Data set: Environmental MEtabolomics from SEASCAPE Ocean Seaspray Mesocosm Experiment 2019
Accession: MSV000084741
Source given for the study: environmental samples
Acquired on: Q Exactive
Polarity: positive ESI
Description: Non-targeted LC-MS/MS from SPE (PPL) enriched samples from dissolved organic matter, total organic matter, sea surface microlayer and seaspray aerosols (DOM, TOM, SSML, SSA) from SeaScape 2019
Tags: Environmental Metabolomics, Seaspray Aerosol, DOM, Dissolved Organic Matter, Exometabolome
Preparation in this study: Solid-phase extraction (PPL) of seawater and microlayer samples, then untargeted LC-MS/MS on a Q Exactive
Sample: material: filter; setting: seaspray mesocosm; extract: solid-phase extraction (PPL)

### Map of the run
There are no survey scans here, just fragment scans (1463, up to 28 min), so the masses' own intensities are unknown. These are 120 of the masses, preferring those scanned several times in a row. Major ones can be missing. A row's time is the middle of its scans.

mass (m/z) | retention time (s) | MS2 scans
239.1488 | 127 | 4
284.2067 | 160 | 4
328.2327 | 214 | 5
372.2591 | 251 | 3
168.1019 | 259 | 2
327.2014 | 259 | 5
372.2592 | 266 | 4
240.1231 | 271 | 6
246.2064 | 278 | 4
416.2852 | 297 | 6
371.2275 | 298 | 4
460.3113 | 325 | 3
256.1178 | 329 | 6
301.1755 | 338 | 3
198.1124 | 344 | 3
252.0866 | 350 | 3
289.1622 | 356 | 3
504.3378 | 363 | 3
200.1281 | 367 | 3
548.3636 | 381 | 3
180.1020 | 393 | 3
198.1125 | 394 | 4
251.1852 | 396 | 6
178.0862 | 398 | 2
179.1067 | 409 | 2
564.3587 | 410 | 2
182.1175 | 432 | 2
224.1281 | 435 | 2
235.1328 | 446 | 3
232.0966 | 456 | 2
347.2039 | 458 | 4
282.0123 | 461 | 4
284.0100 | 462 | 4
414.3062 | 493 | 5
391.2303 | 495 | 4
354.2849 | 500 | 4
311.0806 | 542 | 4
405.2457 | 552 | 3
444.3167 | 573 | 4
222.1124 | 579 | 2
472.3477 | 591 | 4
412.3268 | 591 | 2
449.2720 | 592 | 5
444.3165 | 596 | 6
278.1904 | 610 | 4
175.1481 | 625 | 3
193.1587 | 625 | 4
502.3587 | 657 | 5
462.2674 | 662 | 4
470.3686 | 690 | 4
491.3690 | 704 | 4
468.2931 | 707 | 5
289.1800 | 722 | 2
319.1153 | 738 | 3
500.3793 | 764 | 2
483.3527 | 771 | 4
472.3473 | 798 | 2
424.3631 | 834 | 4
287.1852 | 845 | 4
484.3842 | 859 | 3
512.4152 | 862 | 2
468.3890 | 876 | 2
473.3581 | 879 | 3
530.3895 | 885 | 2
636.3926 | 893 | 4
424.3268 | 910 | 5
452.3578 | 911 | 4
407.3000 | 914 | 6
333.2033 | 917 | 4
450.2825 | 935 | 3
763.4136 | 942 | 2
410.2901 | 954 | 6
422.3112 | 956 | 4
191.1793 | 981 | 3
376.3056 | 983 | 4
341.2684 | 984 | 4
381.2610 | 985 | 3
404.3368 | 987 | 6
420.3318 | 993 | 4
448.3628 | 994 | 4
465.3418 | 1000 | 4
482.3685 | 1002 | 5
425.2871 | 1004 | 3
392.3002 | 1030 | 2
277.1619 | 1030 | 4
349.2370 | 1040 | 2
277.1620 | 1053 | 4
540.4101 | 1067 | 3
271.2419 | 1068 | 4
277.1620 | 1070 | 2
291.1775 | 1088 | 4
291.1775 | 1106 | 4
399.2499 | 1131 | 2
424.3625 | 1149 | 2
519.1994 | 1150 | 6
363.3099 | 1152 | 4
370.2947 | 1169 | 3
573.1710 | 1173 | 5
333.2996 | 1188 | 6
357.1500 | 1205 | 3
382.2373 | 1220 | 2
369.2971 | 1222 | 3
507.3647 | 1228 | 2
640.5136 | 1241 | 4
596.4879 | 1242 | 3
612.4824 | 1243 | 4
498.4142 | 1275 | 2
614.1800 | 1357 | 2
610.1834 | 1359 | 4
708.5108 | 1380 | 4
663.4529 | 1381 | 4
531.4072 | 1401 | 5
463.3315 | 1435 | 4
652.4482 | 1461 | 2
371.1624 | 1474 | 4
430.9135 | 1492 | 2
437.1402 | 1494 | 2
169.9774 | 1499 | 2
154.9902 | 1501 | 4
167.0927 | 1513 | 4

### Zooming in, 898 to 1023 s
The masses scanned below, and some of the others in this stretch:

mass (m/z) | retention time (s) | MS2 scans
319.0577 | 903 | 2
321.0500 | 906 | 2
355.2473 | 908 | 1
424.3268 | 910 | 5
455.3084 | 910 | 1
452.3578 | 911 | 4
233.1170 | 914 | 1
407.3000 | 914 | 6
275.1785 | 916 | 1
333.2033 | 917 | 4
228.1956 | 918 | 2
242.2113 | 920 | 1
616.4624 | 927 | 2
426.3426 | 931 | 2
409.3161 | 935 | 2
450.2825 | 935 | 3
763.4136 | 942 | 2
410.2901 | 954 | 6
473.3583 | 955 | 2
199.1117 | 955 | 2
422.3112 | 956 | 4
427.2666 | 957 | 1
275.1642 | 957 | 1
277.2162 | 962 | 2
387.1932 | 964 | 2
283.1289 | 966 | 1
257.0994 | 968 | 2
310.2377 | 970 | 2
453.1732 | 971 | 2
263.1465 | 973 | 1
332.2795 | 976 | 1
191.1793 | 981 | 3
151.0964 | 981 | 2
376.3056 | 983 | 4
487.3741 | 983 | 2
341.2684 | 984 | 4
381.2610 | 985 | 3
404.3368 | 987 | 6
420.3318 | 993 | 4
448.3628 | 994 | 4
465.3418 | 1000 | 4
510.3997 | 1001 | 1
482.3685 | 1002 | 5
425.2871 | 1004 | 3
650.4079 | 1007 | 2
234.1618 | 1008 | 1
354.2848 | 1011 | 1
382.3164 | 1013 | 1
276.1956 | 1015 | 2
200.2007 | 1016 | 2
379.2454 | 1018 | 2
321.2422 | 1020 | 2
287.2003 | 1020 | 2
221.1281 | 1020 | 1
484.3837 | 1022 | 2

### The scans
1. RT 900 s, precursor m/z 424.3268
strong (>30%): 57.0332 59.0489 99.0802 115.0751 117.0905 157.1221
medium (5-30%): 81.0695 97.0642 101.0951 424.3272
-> [M+NH4]+ of C21H42O7; best candidate, uncertain: C=CCOCC(C)OCC(C)OCC(C)OCC(C)OCC(C)OCC(C)O. Estimated probability 0.62. Class: Organooxygen compounds.
Peaks: 57.0332: C3H5O+; 59.0489: C3H7O+; 81.0695: C6H9+; 97.0642: C6H9O+; 99.0802: C6H11O+; 101.0951: C6H13O+; 115.0751: C6H11O2+; 117.0905: C6H13O2+; 157.1221: C9H17O2+; 424.3272: C21H46NO7+ precursor
Chance of each structure for C21H42O7 [M+NH4]+: C=CCOCC(C)OCC(C)OCC(C)OCC(C)OCC(C)OCC(C)O (0.62); C=CCOC(C)COC(C)COC(C)COC(C)COC(C)COC(C)CO (in silico) (0.03); not listed (0.35)

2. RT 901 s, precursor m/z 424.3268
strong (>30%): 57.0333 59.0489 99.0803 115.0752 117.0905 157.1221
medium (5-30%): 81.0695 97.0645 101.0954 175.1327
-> [M+NH4]+ of C21H42O7; best candidate, uncertain: C=CCOCC(C)OCC(C)OCC(C)OCC(C)OCC(C)OCC(C)O. Estimated probability 0.62. Class: Organooxygen compounds.
Peaks: 57.0333: C3H5O+; 59.0489: C3H7O+; 81.0695: C6H9+; 97.0645: C6H9O+; 99.0803: C6H11O+; 101.0954: C6H13O+; 115.0752: C6H11O2+; 117.0905: C6H13O2+; 157.1221: C9H17O2+; 175.1327: C9H19O3+
Chance of each structure for C21H42O7 [M+NH4]+: C=CCOCC(C)OCC(C)OCC(C)OCC(C)OCC(C)OCC(C)O (0.62); C=CCOC(C)COC(C)COC(C)COC(C)COC(C)COC(C)CO (in silico) (0.03); not listed (0.35)

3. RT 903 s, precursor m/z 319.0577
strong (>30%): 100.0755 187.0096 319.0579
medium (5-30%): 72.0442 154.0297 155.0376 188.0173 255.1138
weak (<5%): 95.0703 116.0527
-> Likely formula C10H20N2O2S3 ([M+Na]+, ion C10H20N2NaO2S3+). Estimated probability 0.80.
Peaks: 72.0442: C3H6NO+; 100.0755: C5H10NO+; 154.0297: C5H9NNaOS+; 188.0173: C5H11NNaOS2+; 255.1138: C10H20N2NaO2S+; 319.0579: C10H20N2NaO2S3+ precursor
Chance of each structure for C10H20N2O2S3 [M+Na]+: CCN(CC)C(=O)SSSC(=O)N(CC)CC (in silico) (0.20); not listed (0.80)

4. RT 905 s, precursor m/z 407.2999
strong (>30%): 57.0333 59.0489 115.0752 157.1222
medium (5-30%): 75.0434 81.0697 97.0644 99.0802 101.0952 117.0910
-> Appears at about the same time as scan 1, and together they fit one molecule, C21H42O7, as [M+NH4]+ there and [M+H]+ here. [M+H]+ of C21H42O7; best candidate, uncertain: C=CCOCC(C)OCC(C)OCC(C)OCC(C)OCC(C)OCC(C)O. Estimated probability 0.55. Class: Organooxygen compounds.
Peaks: 57.0333: C3H5O+; 59.0489: C3H7O+; 75.0434: C3H7O2+; 81.0697: C6H9+; 97.0644: C6H9O+; 99.0802: C6H11O+; 101.0952: C6H13O+; 115.0752: C6H11O2+; 117.0910: C6H13O2+; 157.1222: C9H17O2+
Chance of each structure for C21H42O7 [M+H]+: C=CCOCC(C)OCC(C)OCC(C)OCC(C)OCC(C)OCC(C)O (0.55); not listed (0.45)

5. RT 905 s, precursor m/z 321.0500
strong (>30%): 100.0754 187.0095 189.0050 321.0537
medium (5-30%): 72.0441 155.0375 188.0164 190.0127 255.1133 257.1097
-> By mass alone: 100.0754 C5H10NO+, 72.0441 C3H6NO+. Formula candidates: C9H13N4O7S+, score 0.24; C15H11F2N2O2S+, score 0.09. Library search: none.

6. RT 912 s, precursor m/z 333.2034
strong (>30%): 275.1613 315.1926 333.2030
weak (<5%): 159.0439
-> Best ion formula, uncertain: C18H30NaO4+. Estimated probability 0.87.
Peaks: 275.1613: C15H24NaO3+; 315.1926: C18H28NaO3+; 333.2030: C18H30NaO4+ precursor

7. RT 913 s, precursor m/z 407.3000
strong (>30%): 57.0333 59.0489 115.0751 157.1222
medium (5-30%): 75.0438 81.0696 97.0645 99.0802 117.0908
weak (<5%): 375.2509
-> This mass peaks at the same time as that of scan 1, and the two masses fit one molecule, C21H42O7, as [M+NH4]+ there and [M+H]+ here. [M+H]+ of C21H42O7; best candidate, uncertain: C=CCOCC(C)OCC(C)OCC(C)OCC(C)OCC(C)OCC(C)O. Estimated probability 0.55. Class: Organooxygen compounds.
Peaks: 57.0333: C3H5O+; 59.0489: C3H7O+; 75.0438: C3H7O2+; 81.0696: C6H9+; 97.0645: C6H9O+; 99.0802: C6H11O+; 115.0751: C6H11O2+; 117.0908: C6H13O2+; 157.1222: C9H17O2+
Chance of each structure for C21H42O7 [M+H]+: C=CCOCC(C)OCC(C)OCC(C)OCC(C)OCC(C)OCC(C)O (0.55); not listed (0.45)

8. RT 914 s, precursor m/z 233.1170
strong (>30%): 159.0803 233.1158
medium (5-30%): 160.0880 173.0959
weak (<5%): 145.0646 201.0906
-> Composition C14H17O3+; not identified further. Estimated probability 0.99.
Peaks: 159.0803: C11H11O+; 160.0880: C11H12O+•; 173.0959: C12H13O+; 201.0906: C13H13O2+; 233.1158: C14H17O3+ precursor

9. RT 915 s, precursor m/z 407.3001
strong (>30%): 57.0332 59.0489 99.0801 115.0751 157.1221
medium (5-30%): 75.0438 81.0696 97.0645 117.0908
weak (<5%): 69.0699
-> This mass peaks at the same time as that of scan 1, and together they fit one molecule, C21H42O7, as [M+NH4]+ there and [M+H]+ here. [M+H]+ of C21H42O7; best candidate, uncertain: C=CCOCC(C)OCC(C)OCC(C)OCC(C)OCC(C)OCC(C)O. Estimated probability 0.55. Class: Organooxygen compounds.
Peaks: 57.0332: C3H5O+; 59.0489: C3H7O+; 69.0699: C5H9+; 75.0438: C3H7O2+; 81.0696: C6H9+; 97.0645: C6H9O+; 99.0801: C6H11O+; 115.0751: C6H11O2+; 117.0908: C6H13O2+; 157.1221: C9H17O2+
Chance of each structure for C21H42O7 [M+H]+: C=CCOCC(C)OCC(C)OCC(C)OCC(C)OCC(C)OCC(C)O (0.55); not listed (0.45)

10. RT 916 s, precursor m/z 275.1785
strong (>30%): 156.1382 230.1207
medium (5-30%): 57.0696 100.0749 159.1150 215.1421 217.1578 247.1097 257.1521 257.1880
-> Best ion formula, uncertain: C13H27N2O2S+. Estimated probability 0.52.
Peaks: 57.0696: C4H9+; 100.0749: C5H10NO+; 156.1382: C9H18NO+; 230.1207: C11H20NO2S+
Chance of each structure for C13H26N2O2S [M+H]+: CCNCC1(CN2CCS(=O)CC2)CCOCC1 (0.14); not listed (0.86)

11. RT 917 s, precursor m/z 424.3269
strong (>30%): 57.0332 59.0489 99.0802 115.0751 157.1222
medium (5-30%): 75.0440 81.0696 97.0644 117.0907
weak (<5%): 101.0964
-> [M+NH4]+ of C21H42O7; best candidate, uncertain: C=CCOCC(C)OCC(C)OCC(C)OCC(C)OCC(C)OCC(C)O. Estimated probability 0.62. Class: Organooxygen compounds.
Peaks: 57.0332: C3H5O+; 59.0489: C3H7O+; 75.0440: C3H7O2+; 81.0696: C6H9+; 97.0644: C6H9O+; 99.0802: C6H11O+; 101.0964: C6H13O+; 115.0751: C6H11O2+; 117.0907: C6H13O2+; 157.1222: C9H17O2+
Chance of each structure for C21H42O7 [M+NH4]+: C=CCOCC(C)OCC(C)OCC(C)OCC(C)OCC(C)OCC(C)O (0.62); C=CCOC(C)COC(C)COC(C)COC(C)COC(C)COC(C)CO (in silico) (0.03); not listed (0.35)

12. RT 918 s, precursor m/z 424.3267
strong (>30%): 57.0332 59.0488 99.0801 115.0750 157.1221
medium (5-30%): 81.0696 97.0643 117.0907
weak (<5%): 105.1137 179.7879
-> [M+NH4]+ of C21H42O7; best candidate, uncertain: C=CCOCC(C)OCC(C)OCC(C)OCC(C)OCC(C)OCC(C)O. Estimated probability 0.62. Class: Organooxygen compounds.
Peaks: 57.0332: C3H5O+; 59.0488: C3H7O+; 81.0696: C6H9+; 97.0643: C6H9O+; 99.0801: C6H11O+; 115.0750: C6H11O2+; 117.0907: C6H13O2+; 157.1221: C9H17O2+
Chance of each structure for C21H42O7 [M+NH4]+: C=CCOCC(C)OCC(C)OCC(C)OCC(C)OCC(C)OCC(C)O (0.62); C=CCOC(C)COC(C)COC(C)COC(C)COC(C)COC(C)CO (in silico) (0.03); not listed (0.35)

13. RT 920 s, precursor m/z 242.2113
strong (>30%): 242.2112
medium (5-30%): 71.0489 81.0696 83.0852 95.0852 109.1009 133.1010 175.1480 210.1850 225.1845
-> Composition C14H28NO2+; not identified further. Estimated probability 1.00.
Peaks: 71.0489: C4H7O+; 81.0696: C6H9+; 83.0852: C6H11+; 95.0852: C7H11+; 109.1009: C8H13+; 133.1010: C10H13+; 175.1480: C13H19+; 210.1850: C13H24NO+; 225.1845: C14H25O2+; 242.2112: C14H28NO2+ precursor

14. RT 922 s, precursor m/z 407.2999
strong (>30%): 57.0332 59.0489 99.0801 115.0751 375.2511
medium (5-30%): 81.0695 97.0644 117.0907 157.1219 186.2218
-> This mass peaks at the same time as that of scan 1, and together they fit one molecule, C21H42O7, as [M+NH4]+ there and [M+H]+ here. [M+H]+ of C21H42O7; best candidate, uncertain: C=CCOCC(C)OCC(C)OCC(C)OCC(C)OCC(C)OCC(C)O. Estimated probability 0.54. Class: Organooxygen compounds.
Peaks: 57.0332: C3H5O+; 59.0489: C3H7O+; 81.0695: C6H9+; 97.0644: C6H9O+; 99.0801: C6H11O+; 115.0751: C6H11O2+; 117.0907: C6H13O2+; 157.1219: C9H17O2+
Chance of each structure for C21H42O7 [M+H]+: C=CCOCC(C)OCC(C)OCC(C)OCC(C)OCC(C)OCC(C)O (0.54); not listed (0.46)

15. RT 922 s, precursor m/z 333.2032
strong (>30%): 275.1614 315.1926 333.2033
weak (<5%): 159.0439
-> Best ion formula, uncertain: C18H30NaO4+. Estimated probability 0.86.
Peaks: 275.1614: C15H24NaO3+; 315.1926: C18H28NaO3+; 333.2033: C18H30NaO4+ precursor

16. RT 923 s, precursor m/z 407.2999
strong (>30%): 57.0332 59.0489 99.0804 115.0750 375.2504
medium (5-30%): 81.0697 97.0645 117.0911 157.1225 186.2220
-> This mass peaks at the same time as that of scan 1, and together they fit one molecule, C21H42O7, as [M+NH4]+ there and [M+H]+ here. [M+H]+ of C21H42O7; best candidate, uncertain: C=CCOCC(C)OCC(C)OCC(C)OCC(C)OCC(C)OCC(C)O. Estimated probability 0.52. Class: Organooxygen compounds.
Peaks: 57.0332: C3H5O+; 59.0489: C3H7O+; 81.0697: C6H9+; 97.0645: C6H9O+; 99.0804: C6H11O+; 115.0750: C6H11O2+; 117.0911: C6H13O2+; 157.1225: C9H17O2+
Chance of each structure for C21H42O7 [M+H]+: C=CCOCC(C)OCC(C)OCC(C)OCC(C)OCC(C)OCC(C)O (0.52); not listed (0.48)

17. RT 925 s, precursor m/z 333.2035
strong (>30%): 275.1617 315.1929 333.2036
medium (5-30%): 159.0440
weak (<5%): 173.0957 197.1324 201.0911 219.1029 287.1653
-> Best ion formula, uncertain: C18H30NaO4+. Estimated probability 0.86.
Peaks: 275.1617: C15H24NaO3+; 315.1929: C18H28NaO3+; 333.2036: C18H30NaO4+ precursor

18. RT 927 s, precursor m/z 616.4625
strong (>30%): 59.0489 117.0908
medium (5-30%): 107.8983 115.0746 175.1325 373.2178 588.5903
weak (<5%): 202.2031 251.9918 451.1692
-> [M+NH4]+ of C30H62O11, probably PPG (10), CC(O)COC(C)COC(C)COC(C)COC(C)COC(C)COC(C)COC(C)COC(C)COC(C)CO. Estimated probability 0.79. Class: Organooxygen compounds.
Peaks: 59.0489: C3H7O+; 115.0746: C6H11O2+; 117.0908: C6H13O2+; 175.1325: C9H19O3+
Chance of each structure for C30H62O11 [M+NH4]+: PPG (10), CC(O)COC(C)COC(C)COC(C)COC(C)COC(C)COC(C)COC(C)COC(C)COC(C)CO (0.79); CC(O)COC(C)COC(C)COC(C)COC(C)COCC(C)OCC(C)OCC(C)OCC(C)OCC(C)O (0.06); not listed (0.15)

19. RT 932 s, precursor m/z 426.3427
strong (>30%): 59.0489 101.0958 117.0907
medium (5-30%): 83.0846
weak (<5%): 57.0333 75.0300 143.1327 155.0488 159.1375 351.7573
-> Likely formula C21H44O7 ([M+NH4]+, ion C21H48NO7+). Estimated probability 0.95. Class: Organooxygen compounds.
Peaks: 59.0489: C3H7O+; 83.0846: C6H11+; 101.0958: C6H13O+; 117.0907: C6H13O2+
Chance of each structure for C21H44O7 [M+NH4]+: CC(O)COC(C)COC(C)COC(C)COC(C)COC(C)COC(C)C (in silico) (0.10); CC(C)OC(C)COC(C)COC(C)COC(C)COC(C)COC(C)CO (0.05); not listed (0.85)

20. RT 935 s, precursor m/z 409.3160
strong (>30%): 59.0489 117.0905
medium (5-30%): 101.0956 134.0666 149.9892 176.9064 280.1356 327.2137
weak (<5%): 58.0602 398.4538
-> Elutes with scan 19, and together they fit one molecule, C21H44O7, as [M+NH4]+ there and [M+H]+ here. The ion is then C21H45O7+.
Peaks: 59.0489: C3H7O+; 101.0956: C6H13O+; 117.0905: C6H13O2+
Chance of each structure for C21H44O7 [M+H]+: CC(O)COC(C)COC(C)COC(C)COC(C)COC(C)COC(C)C (in silico) (0.11); CC(C)OC(C)COC(C)COC(C)COC(C)COC(C)COC(C)CO (0.05); COCCOC(C)COC(C)COC(C)COC(C)COC(C)COC(C)C (0.04); CCCOC(C)COC(C)COC(C)COC(C)COC(C)COC(C)CO (in silico) (0.03); not listed (0.77)

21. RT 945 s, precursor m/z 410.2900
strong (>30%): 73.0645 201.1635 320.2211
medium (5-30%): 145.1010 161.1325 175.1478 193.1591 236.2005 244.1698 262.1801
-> Likely formula C23H39NO5 ([M+H]+, ion C23H40NO5+). Estimated probability 0.81.
Peaks: 73.0645: C4H9O+; 145.1010: C11H13+; 161.1325: C12H17+; 175.1478: C13H19+; 193.1591: C13H21O+; 201.1635: C15H21+; 236.2005: C15H26NO+; 262.1801: C16H24NO2+; 320.2211: C19H30NO3+

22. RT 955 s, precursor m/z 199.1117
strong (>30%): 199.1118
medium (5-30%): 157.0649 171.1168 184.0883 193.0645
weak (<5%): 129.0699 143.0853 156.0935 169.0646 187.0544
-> Composition C14H15O+; not identified further. Estimated probability 1.00.
Peaks: 129.0699: C10H9+; 143.0853: C11H11+; 156.0935: C12H12+•; 157.0649: C11H9O+; 169.0646: C12H9O+; 171.1168: C13H15+; 184.0883: C13H12O+•; 199.1118: C14H15O+ precursor

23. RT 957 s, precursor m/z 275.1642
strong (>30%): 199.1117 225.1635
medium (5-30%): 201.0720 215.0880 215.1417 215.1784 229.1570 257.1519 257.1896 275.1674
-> Composition C17H23O3+; not identified further. Estimated probability 0.98.
Peaks: 199.1117: C14H15O+

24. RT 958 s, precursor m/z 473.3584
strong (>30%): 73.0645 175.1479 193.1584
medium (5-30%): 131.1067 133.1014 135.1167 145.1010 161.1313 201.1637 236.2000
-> Formula candidates: C25H49N2O6+, score 0.57. Under C25H49N2O6+: peaks explained: 236.2000 C15H26NO+, 201.1637 C15H21+, 193.1584 C13H21O+, 175.1479 C13H19+, 161.1313 C12H17+, 145.1010 C11H13+, 135.1167 C10H15+, 133.1014 C10H13+, 131.1067 C7H15O2+, 73.0645 C4H9O+. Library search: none.

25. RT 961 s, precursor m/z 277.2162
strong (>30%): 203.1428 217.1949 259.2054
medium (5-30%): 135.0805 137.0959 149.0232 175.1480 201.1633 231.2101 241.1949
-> Composition C18H29O2+; not identified further. Estimated probability 1.00.
Peaks: 135.0805: C9H11O+; 137.0959: C9H13O+; 175.1480: C13H19+; 201.1633: C15H21+; 203.1428: C14H19O+; 217.1949: C16H25+; 231.2101: C17H27+; 241.1949: C18H25+; 259.2054: C18H27O+

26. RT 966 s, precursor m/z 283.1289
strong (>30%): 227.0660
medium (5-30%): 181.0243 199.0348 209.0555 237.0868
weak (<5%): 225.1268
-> Likely formula C13H18N2O5 ([M+H]+, ion C13H19N2O5+). Estimated probability 0.99.
Peaks: 181.0243: C7H5N2O4+; 199.0348: C7H7N2O5+; 209.0555: C9H9N2O4+; 227.0660: C9H11N2O5+; 237.0868: C11H13N2O4+
Chance of each structure for C13H18N2O5 [M+H]+: diethyl 2-amino-6-ethoxypyridine-3,5-dicarboxylate, CCOC(=O)c1cc(C(=O)OCC)c(OCC)nc1N (0.37); not listed (0.63)

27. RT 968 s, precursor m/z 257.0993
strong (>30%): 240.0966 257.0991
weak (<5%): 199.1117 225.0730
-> Likely formula C16H16OS ([M+H]+, ion C16H17OS+). Estimated probability 0.90.
Peaks: 240.0966: C16H16S+•; 257.0991: C16H17OS+ precursor
Chance of each structure for C16H16OS [M+H]+: 3-ethyl-8-methyl-6H-benzo[c]thiochromene 5-oxide, CCc1ccc2c(c1)S(=O)Cc1cc(C)ccc1-2 (0.04); 2,9,9-trimethylthioxanthene 10-oxide, Cc1ccc2c(c1)C(C)(C)c1ccccc1S2=O (0.03); CCc1ccc2c(c1)S(=O)c1cc(CC)ccc1-2 (in silico) (0.03); not listed (0.90)

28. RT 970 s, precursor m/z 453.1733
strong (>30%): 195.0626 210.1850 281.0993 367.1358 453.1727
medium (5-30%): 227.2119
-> Likely formula C20H30O10 ([M+Na]+, ion C20H30NaO10+). Estimated probability 0.99.
Peaks: 195.0626: C8H12NaO4+; 281.0993: C12H18NaO6+; 367.1358: C16H24NaO8+; 453.1727: C20H30NaO10+ precursor
Chance of each structure for C20H30O10 [M+Na]+: CC1CC(=O)OC(C)CC(=O)OC(C)CC(=O)OC(C)CC(=O)OC(C)CC(=O)O1 (0.45); COCOC1C=CC(=O)OC(C)CC(=O)OC(C)C(OCOC)C=CC(=O)OC1C (0.06); CCC1OC(=O)C(CC)OC(=O)C(CC)OC(=O)C(CC)OC(=O)C(CC)OC1=O (0.04); not listed (0.45)

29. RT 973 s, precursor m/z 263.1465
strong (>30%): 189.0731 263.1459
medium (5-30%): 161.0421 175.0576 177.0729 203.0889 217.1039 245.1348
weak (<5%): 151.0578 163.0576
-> Likely formula C16H22OS ([M+H]+, ion C16H23OS+). Estimated probability 0.80.
Peaks: 151.0578: C9H11S+; 161.0421: C10H9S+; 163.0576: C10H11S+; 175.0576: C11H11S+; 177.0729: C11H13S+; 189.0731: C12H13S+; 203.0889: C13H15S+; 217.1039: C14H17S+; 245.1348: C16H21S+; 263.1459: C16H23OS+ precursor
Chance of each structure for C16H22OS [M+H]+: CC1(C)CCCC2(C)c3ccccc3S(=O)CC12 (in silico) (0.11); not listed (0.89)

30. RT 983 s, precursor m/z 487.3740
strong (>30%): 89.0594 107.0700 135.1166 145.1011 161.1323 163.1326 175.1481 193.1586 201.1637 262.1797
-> Formula candidates: C26H51N2O6+, score 0.78. Under C26H51N2O6+: peaks explained: 262.1797 C16H24NO2+, 201.1637 C15H21+, 193.1586 C13H21O+, 175.1481 C13H19+, 163.1326 C8H19O3+, 161.1323 C12H17+, 145.1011 C11H13+, 135.1166 C10H15+, 107.0700 C4H11O3+. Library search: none.

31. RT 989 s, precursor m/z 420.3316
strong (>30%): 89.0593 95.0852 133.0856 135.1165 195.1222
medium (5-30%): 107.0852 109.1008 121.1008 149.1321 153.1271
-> Likely formula C22H42O6 ([M+NH4]+, ion C22H46NO6+). Estimated probability 0.91.
Peaks: 95.0852: C7H11+; 107.0852: C8H11+; 109.1008: C8H13+; 121.1008: C9H13+; 135.1165: C10H15+; 149.1321: C11H17+; 153.1271: C10H17O+; 195.1222: C8H19O5+

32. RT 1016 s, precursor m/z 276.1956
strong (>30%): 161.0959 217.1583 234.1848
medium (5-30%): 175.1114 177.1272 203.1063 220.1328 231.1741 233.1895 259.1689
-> Composition C17H26NO2+; not identified further. Estimated probability 0.98.
Peaks: 161.0959: C11H13O+; 175.1114: C12H15O+; 177.1272: C12H17O+; 203.1063: C13H15O2+; 217.1583: C15H21O+; 220.1328: C13H18NO2+; 231.1741: C16H23O+; 233.1895: C16H25O+; 234.1848: C15H24NO+; 259.1689: C17H23O2+

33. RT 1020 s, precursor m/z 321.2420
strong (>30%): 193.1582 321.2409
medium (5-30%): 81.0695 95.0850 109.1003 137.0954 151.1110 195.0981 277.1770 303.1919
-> Composition C20H33O3+; not identified further. Estimated probability 1.00.
Peaks: 81.0695: C6H9+; 95.0850: C7H11+; 109.1003: C8H13+; 137.0954: C9H13O+; 151.1110: C10H15O+; 193.1582: C13H21O+; 321.2409: C20H33O3+ precursor

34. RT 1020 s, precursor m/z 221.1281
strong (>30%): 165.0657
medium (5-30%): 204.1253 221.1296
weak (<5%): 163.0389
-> Composition C12H17N2O2+; not identified further. Estimated probability 0.91.
Peaks: 165.0657: C8H9N2O2+; 204.1253: C12H16N2O+•; 221.1296: C12H17N2O2+ precursor
Chance of each structure for C12H16N2O2 [M+H]+: 2,2,4-trimethyl-6-nitro-3,4-dihydro-1H-quinoline, CC1CC(C)(C)Nc2ccc([N+](=O)[O-])cc21 (0.13); not listed (0.87)

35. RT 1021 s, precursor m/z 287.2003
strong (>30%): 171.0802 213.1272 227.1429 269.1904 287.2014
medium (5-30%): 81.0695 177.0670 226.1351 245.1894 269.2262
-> Composition C19H27O2+; not identified further. Estimated probability 1.00. Class: Prenol lipids.
Peaks: 81.0695: C6H9+; 171.0802: C12H11O+; 213.1272: C15H17O+; 227.1429: C16H19O+; 245.1894: C17H25O+; 269.1904: C19H25O+; 287.2014: C19H27O2+ precursor

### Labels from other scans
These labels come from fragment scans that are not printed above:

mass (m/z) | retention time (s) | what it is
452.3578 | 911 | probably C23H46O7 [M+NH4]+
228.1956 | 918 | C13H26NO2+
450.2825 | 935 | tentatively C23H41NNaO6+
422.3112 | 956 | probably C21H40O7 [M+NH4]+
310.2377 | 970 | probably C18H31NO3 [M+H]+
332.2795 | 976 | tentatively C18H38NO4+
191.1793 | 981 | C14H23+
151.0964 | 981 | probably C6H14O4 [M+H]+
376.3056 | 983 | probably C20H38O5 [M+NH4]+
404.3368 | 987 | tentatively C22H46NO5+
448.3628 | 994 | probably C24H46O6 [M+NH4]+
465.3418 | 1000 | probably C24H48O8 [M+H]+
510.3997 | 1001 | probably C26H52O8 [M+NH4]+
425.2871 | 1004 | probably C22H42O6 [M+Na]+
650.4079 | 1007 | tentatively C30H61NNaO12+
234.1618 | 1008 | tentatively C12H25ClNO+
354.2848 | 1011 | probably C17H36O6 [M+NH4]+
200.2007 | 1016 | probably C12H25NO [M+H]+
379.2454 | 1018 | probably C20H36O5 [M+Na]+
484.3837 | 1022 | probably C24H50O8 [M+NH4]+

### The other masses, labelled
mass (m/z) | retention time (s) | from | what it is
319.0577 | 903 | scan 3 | probably C10H20N2O2S3 [M+Na]+
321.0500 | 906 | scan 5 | unknown
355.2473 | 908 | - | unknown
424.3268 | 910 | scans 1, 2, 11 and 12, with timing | probably [M+NH4]+ of the molecule that gives 407.3000 (tentatively C=CCOCC(C)OCC(C)OCC(C)OCC(C)OCC(C)OCC(C)O), usually a lab contaminant
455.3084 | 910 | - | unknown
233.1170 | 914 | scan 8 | C14H17O3+
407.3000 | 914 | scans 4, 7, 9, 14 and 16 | tentatively C=CCOCC(C)OCC(C)OCC(C)OCC(C)OCC(C)OCC(C)O, C21H42O7 [M+H]+, usually a lab contaminant
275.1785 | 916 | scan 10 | tentatively C13H27N2O2S+
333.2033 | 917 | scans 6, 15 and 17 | tentatively C18H30NaO4+
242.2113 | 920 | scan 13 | C14H28NO2+
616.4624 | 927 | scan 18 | likely PPG (10), C30H62O11 [M+NH4]+, usually a lab contaminant
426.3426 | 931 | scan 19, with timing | probably [M+NH4]+ of the molecule that gives 409.3161 (C21H44O7)
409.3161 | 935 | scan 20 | probably C21H44O7 [M+H]+
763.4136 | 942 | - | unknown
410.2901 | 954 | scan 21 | probably C23H39NO5 [M+H]+
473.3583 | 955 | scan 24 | unknown
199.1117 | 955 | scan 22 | C14H15O+
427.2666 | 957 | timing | probably [M+Na]+ of the molecule that gives 422.3112 (C21H40O7)
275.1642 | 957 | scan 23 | C17H23O3+
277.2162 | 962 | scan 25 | C18H29O2+
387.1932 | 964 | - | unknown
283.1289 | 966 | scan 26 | probably C13H18N2O5 [M+H]+
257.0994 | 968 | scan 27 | probably C16H16OS [M+H]+
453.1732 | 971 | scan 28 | probably C20H30O10 [M+Na]+
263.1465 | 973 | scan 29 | probably C16H22OS [M+H]+
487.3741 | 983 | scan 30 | unknown
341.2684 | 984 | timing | probably [M+H-H2O]+ of the molecule that gives 376.3056 (C20H38O5)
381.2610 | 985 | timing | probably [M+Na]+ of the molecule that gives 376.3056 (C20H38O5)
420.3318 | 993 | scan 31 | probably C22H42O6 [M+NH4]+
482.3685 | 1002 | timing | probably [M+NH4]+ of the molecule that gives 465.3418 (C24H48O8)
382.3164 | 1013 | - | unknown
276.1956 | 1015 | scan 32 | C17H26NO2+
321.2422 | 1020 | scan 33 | C20H33O3+
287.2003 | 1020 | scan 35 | C19H27O2+
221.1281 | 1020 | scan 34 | C12H17N2O2+

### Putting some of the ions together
- At 914 s, 2 masses probably come from one molecule, tentatively C=CCOCC(C)OCC(C)OCC(C)OCC(C)OCC(C)OCC(C)O (C21H42O7), usually a lab contaminant: 407.3000 [M+H]+ and 424.3268 [M+NH4]+.
- At 935 s, 2 masses probably come from one molecule, C21H44O7: 409.3161 [M+H]+ and 426.3426 [M+NH4]+.
- At 956 s, 2 masses probably come from one molecule, C21H40O7: 422.3112 [M+NH4]+ and 427.2666 [M+Na]+.
- At 983 s, 3 masses probably come from one molecule, C20H38O5: 376.3056 [M+NH4]+, 381.2610 [M+Na]+ and 341.2684 [M+H-H2O]+.
- At 1000 s, 2 masses probably come from one molecule, C24H48O8: 465.3418 [M+H]+ and 482.3685 [M+NH4]+.